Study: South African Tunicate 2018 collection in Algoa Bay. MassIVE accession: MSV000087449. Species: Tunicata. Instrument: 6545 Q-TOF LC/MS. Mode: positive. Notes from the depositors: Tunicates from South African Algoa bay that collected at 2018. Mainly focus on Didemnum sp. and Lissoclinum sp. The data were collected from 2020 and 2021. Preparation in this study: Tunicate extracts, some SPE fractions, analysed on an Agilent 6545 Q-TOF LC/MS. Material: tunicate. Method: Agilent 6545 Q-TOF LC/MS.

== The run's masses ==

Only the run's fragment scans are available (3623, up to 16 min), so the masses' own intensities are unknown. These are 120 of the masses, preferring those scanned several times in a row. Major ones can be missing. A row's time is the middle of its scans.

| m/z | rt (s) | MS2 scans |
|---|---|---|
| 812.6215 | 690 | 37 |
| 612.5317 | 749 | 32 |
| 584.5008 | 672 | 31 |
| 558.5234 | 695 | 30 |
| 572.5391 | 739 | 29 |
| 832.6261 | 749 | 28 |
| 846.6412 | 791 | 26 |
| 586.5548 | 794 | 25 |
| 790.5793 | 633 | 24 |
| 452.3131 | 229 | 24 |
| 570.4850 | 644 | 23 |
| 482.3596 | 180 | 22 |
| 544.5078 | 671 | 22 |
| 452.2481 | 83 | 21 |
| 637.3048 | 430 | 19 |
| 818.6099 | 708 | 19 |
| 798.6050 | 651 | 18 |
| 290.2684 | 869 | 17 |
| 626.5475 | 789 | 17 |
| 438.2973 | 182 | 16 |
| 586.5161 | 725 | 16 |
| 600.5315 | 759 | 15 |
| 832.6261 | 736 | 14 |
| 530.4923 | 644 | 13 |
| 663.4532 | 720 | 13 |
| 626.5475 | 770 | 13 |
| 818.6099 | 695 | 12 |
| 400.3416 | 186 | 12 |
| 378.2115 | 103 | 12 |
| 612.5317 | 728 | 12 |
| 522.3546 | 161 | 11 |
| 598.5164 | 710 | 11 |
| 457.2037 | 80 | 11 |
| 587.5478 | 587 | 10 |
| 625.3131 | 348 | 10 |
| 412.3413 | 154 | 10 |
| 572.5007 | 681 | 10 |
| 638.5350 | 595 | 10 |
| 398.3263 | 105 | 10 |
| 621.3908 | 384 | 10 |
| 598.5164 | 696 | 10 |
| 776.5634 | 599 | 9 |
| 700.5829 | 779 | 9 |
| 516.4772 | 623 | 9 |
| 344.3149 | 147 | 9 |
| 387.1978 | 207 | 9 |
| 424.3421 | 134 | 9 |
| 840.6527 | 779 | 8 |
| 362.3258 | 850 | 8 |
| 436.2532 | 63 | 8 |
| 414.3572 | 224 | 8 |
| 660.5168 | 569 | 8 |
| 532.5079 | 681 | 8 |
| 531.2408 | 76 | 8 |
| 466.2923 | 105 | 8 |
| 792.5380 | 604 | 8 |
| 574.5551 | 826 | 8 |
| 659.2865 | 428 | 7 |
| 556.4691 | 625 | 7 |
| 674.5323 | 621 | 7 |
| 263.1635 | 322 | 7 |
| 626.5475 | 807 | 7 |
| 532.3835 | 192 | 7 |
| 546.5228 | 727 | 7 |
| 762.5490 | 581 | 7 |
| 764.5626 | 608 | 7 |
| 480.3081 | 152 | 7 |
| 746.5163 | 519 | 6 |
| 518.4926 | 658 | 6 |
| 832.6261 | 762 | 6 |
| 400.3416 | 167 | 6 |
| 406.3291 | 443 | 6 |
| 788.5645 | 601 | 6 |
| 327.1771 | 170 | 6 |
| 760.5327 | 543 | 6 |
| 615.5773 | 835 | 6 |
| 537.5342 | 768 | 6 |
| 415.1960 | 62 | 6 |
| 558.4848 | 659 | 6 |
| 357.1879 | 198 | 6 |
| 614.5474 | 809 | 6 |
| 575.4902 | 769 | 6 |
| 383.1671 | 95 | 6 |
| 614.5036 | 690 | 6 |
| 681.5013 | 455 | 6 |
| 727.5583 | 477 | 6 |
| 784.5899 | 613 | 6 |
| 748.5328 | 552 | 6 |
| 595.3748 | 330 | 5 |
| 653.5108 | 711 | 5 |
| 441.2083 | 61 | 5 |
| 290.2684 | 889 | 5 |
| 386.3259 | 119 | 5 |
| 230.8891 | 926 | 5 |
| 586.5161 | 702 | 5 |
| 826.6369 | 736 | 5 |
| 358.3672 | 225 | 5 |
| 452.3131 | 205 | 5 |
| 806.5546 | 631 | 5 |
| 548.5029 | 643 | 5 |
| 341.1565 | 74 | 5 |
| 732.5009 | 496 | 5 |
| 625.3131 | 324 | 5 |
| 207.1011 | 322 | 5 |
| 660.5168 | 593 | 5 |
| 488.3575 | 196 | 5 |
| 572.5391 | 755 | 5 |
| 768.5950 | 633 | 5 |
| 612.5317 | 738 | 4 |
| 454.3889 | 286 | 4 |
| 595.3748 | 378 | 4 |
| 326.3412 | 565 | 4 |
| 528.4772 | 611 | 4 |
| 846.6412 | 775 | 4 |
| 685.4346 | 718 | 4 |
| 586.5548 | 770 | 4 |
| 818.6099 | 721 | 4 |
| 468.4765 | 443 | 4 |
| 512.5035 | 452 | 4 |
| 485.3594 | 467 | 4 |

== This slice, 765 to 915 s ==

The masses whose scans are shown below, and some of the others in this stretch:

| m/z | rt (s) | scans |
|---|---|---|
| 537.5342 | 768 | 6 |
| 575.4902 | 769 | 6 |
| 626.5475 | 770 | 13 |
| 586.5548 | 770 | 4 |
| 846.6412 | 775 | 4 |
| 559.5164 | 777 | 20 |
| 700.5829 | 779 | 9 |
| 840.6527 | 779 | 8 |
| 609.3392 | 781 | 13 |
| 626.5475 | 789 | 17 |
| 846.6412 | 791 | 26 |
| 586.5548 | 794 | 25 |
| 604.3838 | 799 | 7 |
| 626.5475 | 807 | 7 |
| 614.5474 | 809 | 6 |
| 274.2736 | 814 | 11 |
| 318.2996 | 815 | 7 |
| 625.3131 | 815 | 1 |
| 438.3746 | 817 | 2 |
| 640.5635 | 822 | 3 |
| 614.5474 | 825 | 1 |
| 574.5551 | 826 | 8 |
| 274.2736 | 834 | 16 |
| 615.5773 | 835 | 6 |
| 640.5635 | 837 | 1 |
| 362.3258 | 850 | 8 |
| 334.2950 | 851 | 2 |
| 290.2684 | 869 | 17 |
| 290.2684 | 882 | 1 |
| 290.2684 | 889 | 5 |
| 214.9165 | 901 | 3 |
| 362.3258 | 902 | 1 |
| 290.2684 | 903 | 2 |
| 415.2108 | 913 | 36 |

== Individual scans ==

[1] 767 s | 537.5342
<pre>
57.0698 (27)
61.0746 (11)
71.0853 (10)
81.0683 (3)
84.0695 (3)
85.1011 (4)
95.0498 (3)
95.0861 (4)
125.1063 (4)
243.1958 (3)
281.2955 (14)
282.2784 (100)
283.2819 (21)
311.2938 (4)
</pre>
Ion C34H69N2O2+, likely [M+H]+ of C34H68N2O2; structure open. (p = 0.97).
Peaks: 57.0698 C4H9+; 71.0853 C5H11+; 95.0861 C7H11+; 125.1063 C7H13N2+; 281.2955 C18H37N2+; 282.2784 C18H36NO+; 311.2938 C20H39O2+
Structure candidates for C34H68N2O2 [M+H]+, most likely first: N-[2-(hexadecanoylamino)ethyl]hexadecanamide, CCCCCCCCCCCCCCCC(=O)NCCNC(=O)CCCCCCCCCCCCCCC (0.50); none of these (0.50)

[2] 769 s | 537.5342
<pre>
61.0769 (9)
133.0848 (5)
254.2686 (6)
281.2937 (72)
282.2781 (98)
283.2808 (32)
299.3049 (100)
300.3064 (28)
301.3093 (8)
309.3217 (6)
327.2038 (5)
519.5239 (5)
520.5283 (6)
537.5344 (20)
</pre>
Tentatively N-[2-(hexadecanoylamino)ethyl]hexadecanamide, CCCCCCCCCCCCCCCC(=O)NCCNC(=O)CCCCCCCCCCCCCCC or a related isomer (C34H68N2O2, [M+H]+). (p = 0.66). Class: Fatty Acyls.
Peaks: 61.0769 C2H9N2+; 281.2937 C18H37N2+; 282.2781 C18H36NO+; 299.3049 C18H39N2O+; 519.5239 C34H67N2O+ loss of H2O; 537.5344 precursor

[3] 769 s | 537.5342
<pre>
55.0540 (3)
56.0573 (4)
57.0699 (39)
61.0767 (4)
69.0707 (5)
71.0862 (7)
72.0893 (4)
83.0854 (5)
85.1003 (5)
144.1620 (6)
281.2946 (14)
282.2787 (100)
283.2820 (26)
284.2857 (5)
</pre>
The ion is C34H69N2O2+. (p = 1.00).
Peaks: 57.0699 C4H9+; 61.0767 C2H9N2+; 69.0707 C5H9+; 71.0862 C5H11+; 83.0854 C6H11+; 85.1003 C6H13+; 281.2946 C18H37N2+; 282.2787 C18H36NO+

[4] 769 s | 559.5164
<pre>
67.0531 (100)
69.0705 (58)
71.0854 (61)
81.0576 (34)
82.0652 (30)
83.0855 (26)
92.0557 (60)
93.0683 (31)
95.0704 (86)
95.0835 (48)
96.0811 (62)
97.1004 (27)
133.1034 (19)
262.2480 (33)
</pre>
Ion C34H68N2NaO2+, likely [M+Na]+ of C34H68N2O2; structure open. Another ion of the same compound would help confirm this. (p = 0.70).
Peaks: 69.0705 C5H9+; 71.0854 C5H11+; 82.0652 C5H8N+; 83.0855 C6H11+; 96.0811 C6H10N+; 97.1004 C7H13+

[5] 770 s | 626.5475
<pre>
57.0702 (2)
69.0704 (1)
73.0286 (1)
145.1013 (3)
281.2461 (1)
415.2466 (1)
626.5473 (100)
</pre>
By mass alone: 145.1013 C11H13+, 73.0286 C3H5O2+, 69.0704 C5H9+, 57.0702 C4H9+. Candidate ion formulas, none certain: C41H72NO3+, score 0.10. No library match.

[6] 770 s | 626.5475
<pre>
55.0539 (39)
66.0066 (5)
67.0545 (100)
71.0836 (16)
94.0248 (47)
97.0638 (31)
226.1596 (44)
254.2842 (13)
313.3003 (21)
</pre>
By mass alone: 67.0545 C5H7+, 55.0539 C4H7+. No confident formula. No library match.

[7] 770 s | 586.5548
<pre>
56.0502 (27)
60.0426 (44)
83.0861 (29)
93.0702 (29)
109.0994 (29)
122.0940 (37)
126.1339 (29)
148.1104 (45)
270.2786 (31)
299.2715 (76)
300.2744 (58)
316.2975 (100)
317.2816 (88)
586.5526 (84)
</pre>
By mass alone: 93.0702 C7H9+, 83.0861 C6H11+, 56.0502 C3H6N+. No confident formula. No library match.

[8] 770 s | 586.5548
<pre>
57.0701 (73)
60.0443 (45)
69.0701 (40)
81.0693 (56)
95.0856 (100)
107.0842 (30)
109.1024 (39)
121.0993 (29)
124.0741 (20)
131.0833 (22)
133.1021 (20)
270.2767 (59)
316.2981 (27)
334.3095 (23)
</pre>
By mass alone: 95.0856 C7H11+, 81.0693 C6H9+, 69.0701 C5H9+, 60.0443 C2H6NO+, 57.0701 C4H9+. No confident formula. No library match.

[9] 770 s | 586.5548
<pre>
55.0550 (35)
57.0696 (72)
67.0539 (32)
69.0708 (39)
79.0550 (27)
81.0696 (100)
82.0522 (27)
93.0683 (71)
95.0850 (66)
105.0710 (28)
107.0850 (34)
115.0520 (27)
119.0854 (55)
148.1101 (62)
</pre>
By mass alone: 119.0854 C9H11+, 107.0850 C8H11+, 95.0850 C7H11+, 81.0696 C6H9+, 79.0550 C6H7+, 67.0539 C5H7+, 57.0696 C4H9+, 55.0550 C4H7+. No confident formula. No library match.

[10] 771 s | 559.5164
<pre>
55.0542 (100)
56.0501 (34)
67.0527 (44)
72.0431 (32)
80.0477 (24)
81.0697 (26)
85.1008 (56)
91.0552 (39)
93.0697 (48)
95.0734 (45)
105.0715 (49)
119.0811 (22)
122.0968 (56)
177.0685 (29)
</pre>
Ion C34H68N2NaO2+, likely [M+Na]+ of C34H68N2O2; structure open. Another ion of the same compound would help confirm this. (p = 0.70).
Peaks: 55.0542 C4H7+; 56.0501 C3H6N+; 80.0477 C3H7NNa+; 81.0697 C6H9+; 85.1008 C6H13+; 93.0697 C7H9+; 119.0811 C4H11N2O2+; 122.0968 C8H12N+

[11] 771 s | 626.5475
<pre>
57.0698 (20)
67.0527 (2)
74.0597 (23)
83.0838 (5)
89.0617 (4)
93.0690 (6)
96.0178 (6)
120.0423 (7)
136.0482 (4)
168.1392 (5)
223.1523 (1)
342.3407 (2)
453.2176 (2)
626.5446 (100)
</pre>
By mass alone: 93.0690 C7H9+, 74.0597 C3H8NO+, 57.0698 C4H9+. No confident formula. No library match.

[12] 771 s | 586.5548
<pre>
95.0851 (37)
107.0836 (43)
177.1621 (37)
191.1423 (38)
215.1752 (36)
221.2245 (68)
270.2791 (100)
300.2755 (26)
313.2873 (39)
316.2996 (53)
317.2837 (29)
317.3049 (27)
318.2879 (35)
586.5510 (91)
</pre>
By mass alone: 95.0851 C7H11+. No confident formula. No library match.

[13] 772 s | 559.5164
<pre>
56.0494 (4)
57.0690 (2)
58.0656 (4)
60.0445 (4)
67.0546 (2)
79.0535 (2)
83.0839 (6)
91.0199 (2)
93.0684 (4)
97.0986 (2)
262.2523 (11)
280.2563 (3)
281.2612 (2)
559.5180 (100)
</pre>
Ion formula probably C34H68N2NaO2+. Another ion of the same compound would help confirm this. (p = 0.77).
Peaks: 56.0494 C3H6N+; 57.0690 C4H9+; 58.0656 C3H8N+; 60.0445 C2H6NO+; 67.0546 C5H7+; 79.0535 C6H7+; 262.2523 C18H32N+; 559.5180 precursor

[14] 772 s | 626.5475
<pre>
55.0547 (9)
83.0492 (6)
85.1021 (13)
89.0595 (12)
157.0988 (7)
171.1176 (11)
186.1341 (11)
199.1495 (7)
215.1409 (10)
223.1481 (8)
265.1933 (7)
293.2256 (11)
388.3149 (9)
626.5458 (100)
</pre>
By mass alone: 171.1176 C13H15+, 89.0595 C4H9O2+, 83.0492 C5H7O+, 55.0547 C4H7+. Possible markers: 89.0595 (polyethylene glycol unit). No confident formula. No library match.

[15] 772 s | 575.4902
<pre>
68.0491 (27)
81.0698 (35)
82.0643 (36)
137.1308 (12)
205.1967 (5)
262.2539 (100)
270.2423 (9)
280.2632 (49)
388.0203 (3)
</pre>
Elutes with scan 2, and together they fit one molecule, C34H68N2O2, as [M+H]+ there and [M+K]+ here. Without that clue: By mass alone: 82.0643 C5H8N+, 81.0698 C6H9+, 68.0491 C4H6N+. Candidate ion formulas, none certain: C34H63N4O3+, score 0.17. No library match.

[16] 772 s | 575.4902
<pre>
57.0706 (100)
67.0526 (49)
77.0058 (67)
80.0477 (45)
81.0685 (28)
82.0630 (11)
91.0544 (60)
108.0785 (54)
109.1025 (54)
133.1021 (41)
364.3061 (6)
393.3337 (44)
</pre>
Elutes with scan 2, and together they fit one molecule, C34H68N2O2, as [M+H]+ there and [M+K]+ here. From this scan alone: By mass alone: 91.0544 C7H7+, 57.0706 C4H9+. Possible markers: 91.0544 (benzyl or tropylium). No confident formula. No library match.

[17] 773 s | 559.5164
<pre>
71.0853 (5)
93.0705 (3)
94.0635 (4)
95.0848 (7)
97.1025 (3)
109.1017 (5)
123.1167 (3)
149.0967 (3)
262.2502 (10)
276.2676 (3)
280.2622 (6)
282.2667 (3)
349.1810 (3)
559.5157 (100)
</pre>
Ion formula probably C34H68N2NaO2+. Another ion of the same compound would help confirm this. (p = 0.77).
Peaks: 71.0853 C5H11+; 93.0705 C7H9+; 94.0635 C4H9NNa+; 95.0848 C7H11+; 109.1017 C8H13+; 123.1167 C9H15+; 149.0967 C10H13O+; 262.2502 C16H33NNa+; 559.5157 precursor

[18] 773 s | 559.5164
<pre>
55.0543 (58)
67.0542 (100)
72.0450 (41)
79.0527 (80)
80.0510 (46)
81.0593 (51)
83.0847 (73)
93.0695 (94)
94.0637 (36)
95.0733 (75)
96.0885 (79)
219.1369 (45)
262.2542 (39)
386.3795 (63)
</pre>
Ion formula probably C34H68N2NaO2+. Another ion of the same compound would help confirm this. (p = 0.78).
Peaks: 55.0543 C4H7+; 67.0542 C5H7+; 72.0450 C3H6NO+; 83.0847 C6H11+; 93.0695 C7H9+; 262.2542 C18H32N+

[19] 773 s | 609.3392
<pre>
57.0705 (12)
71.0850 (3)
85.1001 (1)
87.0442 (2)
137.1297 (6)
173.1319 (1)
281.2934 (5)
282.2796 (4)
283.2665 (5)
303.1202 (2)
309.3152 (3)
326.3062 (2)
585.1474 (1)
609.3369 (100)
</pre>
Ion formula probably C34H50NaO8+. This scan alone may not settle the call. (p = 0.71).
Peaks: 57.0705 C4H9+; 71.0850 C5H11+; 87.0442 C4H7O2+; 173.1319 C13H17+; 303.1202 C15H20NaO5+; 309.3152 C21H41O+; 609.3369 precursor

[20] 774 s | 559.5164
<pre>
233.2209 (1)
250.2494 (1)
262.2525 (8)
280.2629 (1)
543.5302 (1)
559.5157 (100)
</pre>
Tentatively N-[2-(hexadecanoylamino)ethyl]hexadecanamide, CCCCCCCCCCCCCCCC(=O)NCCNC(=O)CCCCCCCCCCCCCCC or a related isomer (C34H68N2O2, [M+Na]+). (p = 0.59). Class: Fatty Acyls. Another ion of the same compound would help confirm this.
Peaks: 233.2209 C12H29N2O2+; 250.2494 C15H33NNa+; 262.2525 C18H32N+; 280.2629 C18H34NO+; 559.5157 precursor

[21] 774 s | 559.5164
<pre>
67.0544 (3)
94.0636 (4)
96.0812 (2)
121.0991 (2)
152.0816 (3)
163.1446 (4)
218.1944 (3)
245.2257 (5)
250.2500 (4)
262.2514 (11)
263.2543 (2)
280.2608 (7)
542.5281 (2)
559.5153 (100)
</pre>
The ion is C34H68N2NaO2+. Another ion of the same compound would help confirm this. (p = 0.92).
Peaks: 67.0544 C5H7+; 94.0636 C4H9NNa+; 96.0812 C6H10N+; 245.2257 C18H29+; 250.2500 C15H33NNa+; 280.2608 C16H35NNaO+; 559.5153 precursor

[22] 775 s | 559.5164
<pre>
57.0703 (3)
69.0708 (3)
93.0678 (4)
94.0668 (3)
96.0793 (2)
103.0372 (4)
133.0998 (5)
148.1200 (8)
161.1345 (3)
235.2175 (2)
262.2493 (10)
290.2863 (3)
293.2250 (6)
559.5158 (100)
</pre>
Ion C34H68N2NaO2+, likely [M+Na]+ of C34H68N2O2; structure open. Another ion of the same compound would help confirm this. (p = 0.89).
Peaks: 57.0703 C4H9+; 69.0708 C5H9+; 96.0793 C4H11NNa+; 235.2175 C15H27N2+; 262.2493 C16H33NNa+; 559.5158 precursor

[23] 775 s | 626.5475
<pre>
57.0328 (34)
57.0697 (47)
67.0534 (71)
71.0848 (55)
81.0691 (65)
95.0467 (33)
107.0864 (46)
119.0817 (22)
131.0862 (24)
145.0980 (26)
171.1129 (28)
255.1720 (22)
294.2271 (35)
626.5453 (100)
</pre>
By mass alone: 131.0862 C10H11+, 81.0691 C6H9+, 71.0848 C5H11+, 67.0534 C5H7+, 57.0697 C4H9+, 57.0328 C3H5O+. No confident formula. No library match.

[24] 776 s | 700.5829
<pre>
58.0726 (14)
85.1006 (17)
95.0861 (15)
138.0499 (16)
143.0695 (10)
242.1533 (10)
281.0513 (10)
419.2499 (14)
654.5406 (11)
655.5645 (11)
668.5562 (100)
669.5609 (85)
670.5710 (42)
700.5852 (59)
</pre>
Precursor loses CH2O to 670.5710, CH4O to 668.5562, C2H6O to 654.5406. Candidate ion formulas, none certain: C39H78N3O7+, score 0.61. Assuming C39H78N3O7+: fragment formulas: 670.5710 C38H76N3O6+, 668.5562 C38H74N3O6+, 655.5645 C38H75N2O6+, 654.5406 C37H72N3O6+, 242.1533 C16H20NO+, 143.0695 C7H11O3+, 95.0861 C7H11+, 85.1006 C6H13+. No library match.

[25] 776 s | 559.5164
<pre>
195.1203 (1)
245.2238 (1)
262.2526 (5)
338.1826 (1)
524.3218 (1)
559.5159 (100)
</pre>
Tentatively N-[2-(hexadecanoylamino)ethyl]hexadecanamide, CCCCCCCCCCCCCCCC(=O)NCCNC(=O)CCCCCCCCCCCCCCC or a related isomer (C34H68N2O2, [M+Na]+). Another ion of the same compound would help confirm this. (p = 0.50).
Peaks: 262.2526 C18H32N+; 559.5159 precursor

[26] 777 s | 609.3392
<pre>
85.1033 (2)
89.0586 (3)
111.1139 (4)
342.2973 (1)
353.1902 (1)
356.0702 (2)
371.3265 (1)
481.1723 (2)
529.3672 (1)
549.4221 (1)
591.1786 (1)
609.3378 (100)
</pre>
Ion formula probably C34H50NaO8+. This scan alone may not settle the call.

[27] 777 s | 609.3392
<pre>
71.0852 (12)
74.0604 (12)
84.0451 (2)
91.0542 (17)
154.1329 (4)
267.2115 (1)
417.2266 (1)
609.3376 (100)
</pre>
Ion formula probably C34H50NaO8+. This scan alone may not settle the call. (p = 0.72).
Peaks: 71.0852 C5H11+; 91.0542 C7H7+; 267.2115 C20H27+; 609.3376 precursor

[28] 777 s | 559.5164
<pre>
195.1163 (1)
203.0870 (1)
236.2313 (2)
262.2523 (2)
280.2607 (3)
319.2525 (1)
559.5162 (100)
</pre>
The ion is C34H68N2NaO2+. Another ion of the same compound would help confirm this. (p = 0.95).
Peaks: 262.2523 C18H32N+; 280.2607 C16H35NNaO+; 559.5162 precursor

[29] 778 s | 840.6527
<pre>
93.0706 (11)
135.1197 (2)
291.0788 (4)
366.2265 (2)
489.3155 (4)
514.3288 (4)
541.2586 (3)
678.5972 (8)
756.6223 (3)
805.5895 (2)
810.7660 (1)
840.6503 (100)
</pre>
Precursor loses C6H10O5 to 678.5972. By mass alone: 93.0706 C7H9+. No confident formula. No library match.

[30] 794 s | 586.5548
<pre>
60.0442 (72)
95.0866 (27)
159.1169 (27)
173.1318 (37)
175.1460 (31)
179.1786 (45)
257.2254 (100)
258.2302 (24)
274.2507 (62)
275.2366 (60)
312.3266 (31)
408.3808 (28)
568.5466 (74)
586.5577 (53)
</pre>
Ion formula probably C39H72NO2+. (p = 0.55).
Peaks: 60.0442 C2H6NO+; 159.1169 C12H15+; 173.1318 C13H17+; 179.1786 C13H23+; 257.2254 C19H29+; 275.2366 C19H31O+; 312.3266 C20H42NO+; 568.5466 C39H70NO+ loss of H2O; 586.5577 precursor

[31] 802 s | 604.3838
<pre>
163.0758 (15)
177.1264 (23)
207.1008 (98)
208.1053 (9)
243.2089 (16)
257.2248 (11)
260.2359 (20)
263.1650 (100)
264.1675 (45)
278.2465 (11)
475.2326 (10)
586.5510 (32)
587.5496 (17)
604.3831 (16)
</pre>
The ion is C34H54NO8+. (p = 0.96).
Peaks: 163.0758 C10H11O2+; 177.1264 C12H17O+; 207.1008 C12H15O3+; 257.2248 C19H29+; 260.2359 C18H30N+; 263.1650 C16H23O3+; 278.2465 C18H32NO+; 475.2326 C26H35O8+ loss of C8H19N; 604.3831 precursor

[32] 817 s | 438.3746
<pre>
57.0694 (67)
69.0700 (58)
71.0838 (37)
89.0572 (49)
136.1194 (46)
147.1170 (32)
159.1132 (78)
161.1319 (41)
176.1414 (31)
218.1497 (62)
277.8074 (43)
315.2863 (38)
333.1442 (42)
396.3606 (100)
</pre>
Ion formula probably C30H48NO+. This scan alone may not settle the call. Much of the strong signal is not assigned to this ion.

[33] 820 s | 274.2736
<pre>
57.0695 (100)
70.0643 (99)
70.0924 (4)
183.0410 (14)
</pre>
The ion is C16H36NO2+. (p = 1.00). Class: Fatty Acyls.
Peaks: 57.0695 C4H9+

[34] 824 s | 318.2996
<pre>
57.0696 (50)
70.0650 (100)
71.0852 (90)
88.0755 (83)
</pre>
The ion is C18H40NO3+. (p = 0.96).
Peaks: 57.0696 C4H9+; 70.0650 C4H8N+; 71.0852 C5H11+; 88.0755 C4H10NO+

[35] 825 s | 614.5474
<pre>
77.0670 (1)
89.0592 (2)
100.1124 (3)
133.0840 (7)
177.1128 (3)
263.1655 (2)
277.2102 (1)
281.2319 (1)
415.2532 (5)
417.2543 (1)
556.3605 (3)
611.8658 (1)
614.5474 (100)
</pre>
The ion is C38H73NNaO3+. Another ion of the same compound would help confirm this.

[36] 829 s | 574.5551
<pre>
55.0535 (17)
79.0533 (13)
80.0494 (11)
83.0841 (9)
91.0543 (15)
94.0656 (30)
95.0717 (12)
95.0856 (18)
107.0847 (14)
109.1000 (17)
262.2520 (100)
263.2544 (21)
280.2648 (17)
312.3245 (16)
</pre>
Ion formula probably C38H72NO2+. (p = 0.83).
Peaks: 55.0535 C4H7+; 79.0533 C6H7+; 91.0543 C7H7+; 95.0856 C7H11+; 107.0847 C8H11+; 262.2520 C18H32N+; 280.2648 C18H34NO+; 312.3245 C20H42NO+

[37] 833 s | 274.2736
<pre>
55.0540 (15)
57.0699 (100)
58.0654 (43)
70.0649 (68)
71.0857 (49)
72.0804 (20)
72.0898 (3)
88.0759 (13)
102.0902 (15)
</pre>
The ion is C16H36NO2+. (p = 0.99).
Peaks: 55.0540 C4H7+; 57.0699 C4H9+; 58.0654 C3H8N+; 70.0649 C4H8N+; 71.0857 C5H11+; 72.0804 C4H10N+; 88.0759 C4H10NO+ loss of C12H26O
Structure candidates, most likely first: Lauryldiethanolamine, CCCCCCCCCCCCN(CCO)CCO as [M+H]+ (0.16); 2-[2-ethyldecyl(2-hydroxyethyl)amino]ethanol, CCCCCCCCC(CC)CN(CCO)CCO as [M+H]+ (0.05); Palmitic acid, CCCCCCCCCCCCCCCC(=O)O as [M+NH4]+ (0.04); none of these (0.75)

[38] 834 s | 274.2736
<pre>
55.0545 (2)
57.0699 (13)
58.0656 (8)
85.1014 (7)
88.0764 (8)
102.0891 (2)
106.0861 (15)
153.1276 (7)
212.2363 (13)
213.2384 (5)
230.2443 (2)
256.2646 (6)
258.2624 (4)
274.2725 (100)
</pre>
Ion C16H36NO2+, likely [M+H]+ of C16H35NO2; structure open. (p = 0.78).
Peaks: 55.0545 C4H7+; 57.0699 C4H9+; 58.0656 C3H8N+; 85.1014 C6H13+ loss of C10H23NO2; 88.0764 C4H10NO+ loss of C12H26O; 106.0861 C4H12NO2+ loss of C12H24; 212.2363 C14H30N+ loss of C2H6O2; 256.2646 C16H34NO+ loss of H2O; 274.2725 precursor
Structure candidates, most likely first: Lauryldiethanolamine, CCCCCCCCCCCCN(CCO)CCO as [M+H]+ (0.10); Palmitic acid, CCCCCCCCCCCCCCCC(=O)O as [M+NH4]+ (0.08); none of these (0.82)

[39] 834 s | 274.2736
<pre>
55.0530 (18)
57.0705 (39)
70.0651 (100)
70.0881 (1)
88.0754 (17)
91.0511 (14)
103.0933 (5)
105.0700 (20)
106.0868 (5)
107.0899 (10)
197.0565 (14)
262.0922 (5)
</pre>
The ion is C16H36NO2+. (p = 0.99).
Peaks: 57.0705 C4H9+; 70.0651 C4H8N+; 88.0754 C4H10NO+ loss of C12H26O; 106.0868 C4H12NO2+ loss of C12H24
Structure candidates, most likely first: Lauryldiethanolamine, CCCCCCCCCCCCN(CCO)CCO as [M+H]+ (0.16); 2-[2-ethyldecyl(2-hydroxyethyl)amino]ethanol, CCCCCCCCC(CC)CN(CCO)CCO as [M+H]+ (0.05); Palmitic acid, CCCCCCCCCCCCCCCC(=O)O as [M+NH4]+ (0.04); none of these (0.75)

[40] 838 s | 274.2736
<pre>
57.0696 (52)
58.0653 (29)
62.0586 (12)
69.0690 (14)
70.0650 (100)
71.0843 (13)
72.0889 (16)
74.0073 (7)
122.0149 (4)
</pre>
The ion is C16H36NO2+. (p = 0.98).
Peaks: 57.0696 C4H9+; 69.0690 C5H9+

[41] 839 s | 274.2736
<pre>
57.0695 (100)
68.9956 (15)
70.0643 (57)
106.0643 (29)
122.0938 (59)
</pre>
The ion is C16H36NO2+. (p = 0.93).
Peaks: 57.0695 C4H9+; 70.0643 C4H8N+

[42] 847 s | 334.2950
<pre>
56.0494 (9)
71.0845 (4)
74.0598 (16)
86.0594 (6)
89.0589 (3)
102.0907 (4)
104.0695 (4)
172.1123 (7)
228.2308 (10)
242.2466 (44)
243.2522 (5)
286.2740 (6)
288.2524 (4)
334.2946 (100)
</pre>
Ion formula probably C18H40NO4+. (p = 0.81).
Peaks: 56.0494 C3H6N+; 71.0845 C5H11+; 74.0598 C3H8NO+; 86.0594 C4H8NO+; 102.0907 C5H12NO+; 228.2308 C14H30NO+ loss of C4H10O3; 242.2466 C15H32NO+ loss of C3H8O3; 286.2740 C17H36NO2+ loss of CH4O2; 288.2524 C16H34NO3+ loss of C2H6O; 334.2946 precursor
Structure candidates for C18H39NO4 [M+H]+, most likely first: 3-[2,3-dihydroxypropyl(dodecyl)amino]propane-1,2-diol, CCCCCCCCCCCCN(CC(O)CO)CC(O)CO (0.13); none of these (0.87)

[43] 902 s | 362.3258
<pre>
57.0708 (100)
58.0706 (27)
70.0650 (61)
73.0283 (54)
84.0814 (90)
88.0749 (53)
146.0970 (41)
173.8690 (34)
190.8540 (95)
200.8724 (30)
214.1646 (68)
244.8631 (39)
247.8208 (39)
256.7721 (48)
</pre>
By mass alone: 146.0970 C10H12N+, 88.0749 C4H10NO+, 84.0814 C5H10N+, 73.0283 C3H5O2+, 70.0650 C4H8N+, 57.0708 C4H9+. Possible markers: 84.0814 (lysine or pipecolate immonium), 70.0650 (proline immonium). No confident formula. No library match.

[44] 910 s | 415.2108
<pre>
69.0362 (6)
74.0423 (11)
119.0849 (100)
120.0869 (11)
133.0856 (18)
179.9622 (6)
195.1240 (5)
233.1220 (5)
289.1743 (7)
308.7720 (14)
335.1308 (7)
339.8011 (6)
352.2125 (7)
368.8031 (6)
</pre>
The ion is C24H31O6+. (p = 0.93).
Peaks: 119.0849 C9H11+
Structure candidates for C24H30O6 [M+H]+, most likely first: Austinoneol, C=C1C2(C)CC3=C(C)C4(C=CC(=O)OC4(C)C)CCC3(C)C1(C(=O)OC)C(=O)C2O (0.15); none of these (0.85)

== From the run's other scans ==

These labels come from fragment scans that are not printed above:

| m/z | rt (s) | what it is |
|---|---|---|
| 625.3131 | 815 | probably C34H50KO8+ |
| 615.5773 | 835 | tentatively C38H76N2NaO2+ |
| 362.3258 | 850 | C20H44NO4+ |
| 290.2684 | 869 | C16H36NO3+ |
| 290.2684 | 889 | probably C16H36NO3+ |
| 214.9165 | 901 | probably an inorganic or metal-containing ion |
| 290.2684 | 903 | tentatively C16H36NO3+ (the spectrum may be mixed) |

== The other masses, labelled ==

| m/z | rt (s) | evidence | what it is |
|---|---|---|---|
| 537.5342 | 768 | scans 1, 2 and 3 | tentatively N-[2-(hexadecanoylamino)ethyl]hexadecanamide or an isomer, C34H68N2O2 [M+H]+, usually a lab contaminant |
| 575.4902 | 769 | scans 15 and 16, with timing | probably [M+K]+ of the molecule that gives 537.5342 (tentatively N-[2-(hexadecanoylamino)ethyl]hexadecanamide or an isomer), usually a lab contaminant |
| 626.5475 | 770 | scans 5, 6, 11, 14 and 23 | unknown |
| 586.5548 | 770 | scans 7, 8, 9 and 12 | unknown |
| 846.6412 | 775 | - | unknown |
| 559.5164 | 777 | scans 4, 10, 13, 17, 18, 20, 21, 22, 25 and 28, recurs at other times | tentatively N-[2-(hexadecanoylamino)ethyl]hexadecanamide or an isomer, C34H68N2O2 [M+Na]+, usually a lab contaminant (perhaps background, or a peak's tail) |
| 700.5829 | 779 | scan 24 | unknown |
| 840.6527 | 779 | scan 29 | unknown |
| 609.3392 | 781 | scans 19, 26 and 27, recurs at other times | tentatively C34H50NaO8+ (perhaps background, or a peak's tail) |
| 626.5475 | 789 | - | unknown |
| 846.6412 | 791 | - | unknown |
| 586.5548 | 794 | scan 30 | tentatively C39H72NO2+ |
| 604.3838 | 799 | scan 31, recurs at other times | C34H54NO8+ (perhaps background, or a peak's tail) |
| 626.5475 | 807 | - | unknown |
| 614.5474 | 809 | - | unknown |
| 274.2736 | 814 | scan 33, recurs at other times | C16H36NO2+ (perhaps background, or a peak's tail) |
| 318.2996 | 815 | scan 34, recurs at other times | C18H40NO3+ (perhaps background, or a peak's tail) |
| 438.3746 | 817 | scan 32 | tentatively C30H48NO+ (the spectrum may be mixed) |
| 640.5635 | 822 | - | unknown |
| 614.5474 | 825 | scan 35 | probably C38H73NNaO3+ |
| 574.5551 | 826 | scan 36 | tentatively C38H72NO2+ |
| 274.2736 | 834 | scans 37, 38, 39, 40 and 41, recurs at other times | probably C16H35NO2 [M+H]+ (perhaps background, or a peak's tail) |
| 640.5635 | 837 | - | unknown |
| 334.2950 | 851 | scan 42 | tentatively C18H40NO4+ |
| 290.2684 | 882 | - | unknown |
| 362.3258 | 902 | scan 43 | unknown |
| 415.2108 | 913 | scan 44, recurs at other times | C24H31O6+ (perhaps background, or a peak's tail) |

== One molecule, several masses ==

- At 768 s, 2 masses probably come from one molecule, tentatively N-[2-(hexadecanoylamino)ethyl]hexadecanamide or an isomer (C34H68N2O2), usually a lab contaminant: 537.5342 [M+H]+ and 575.4902 [M+K]+.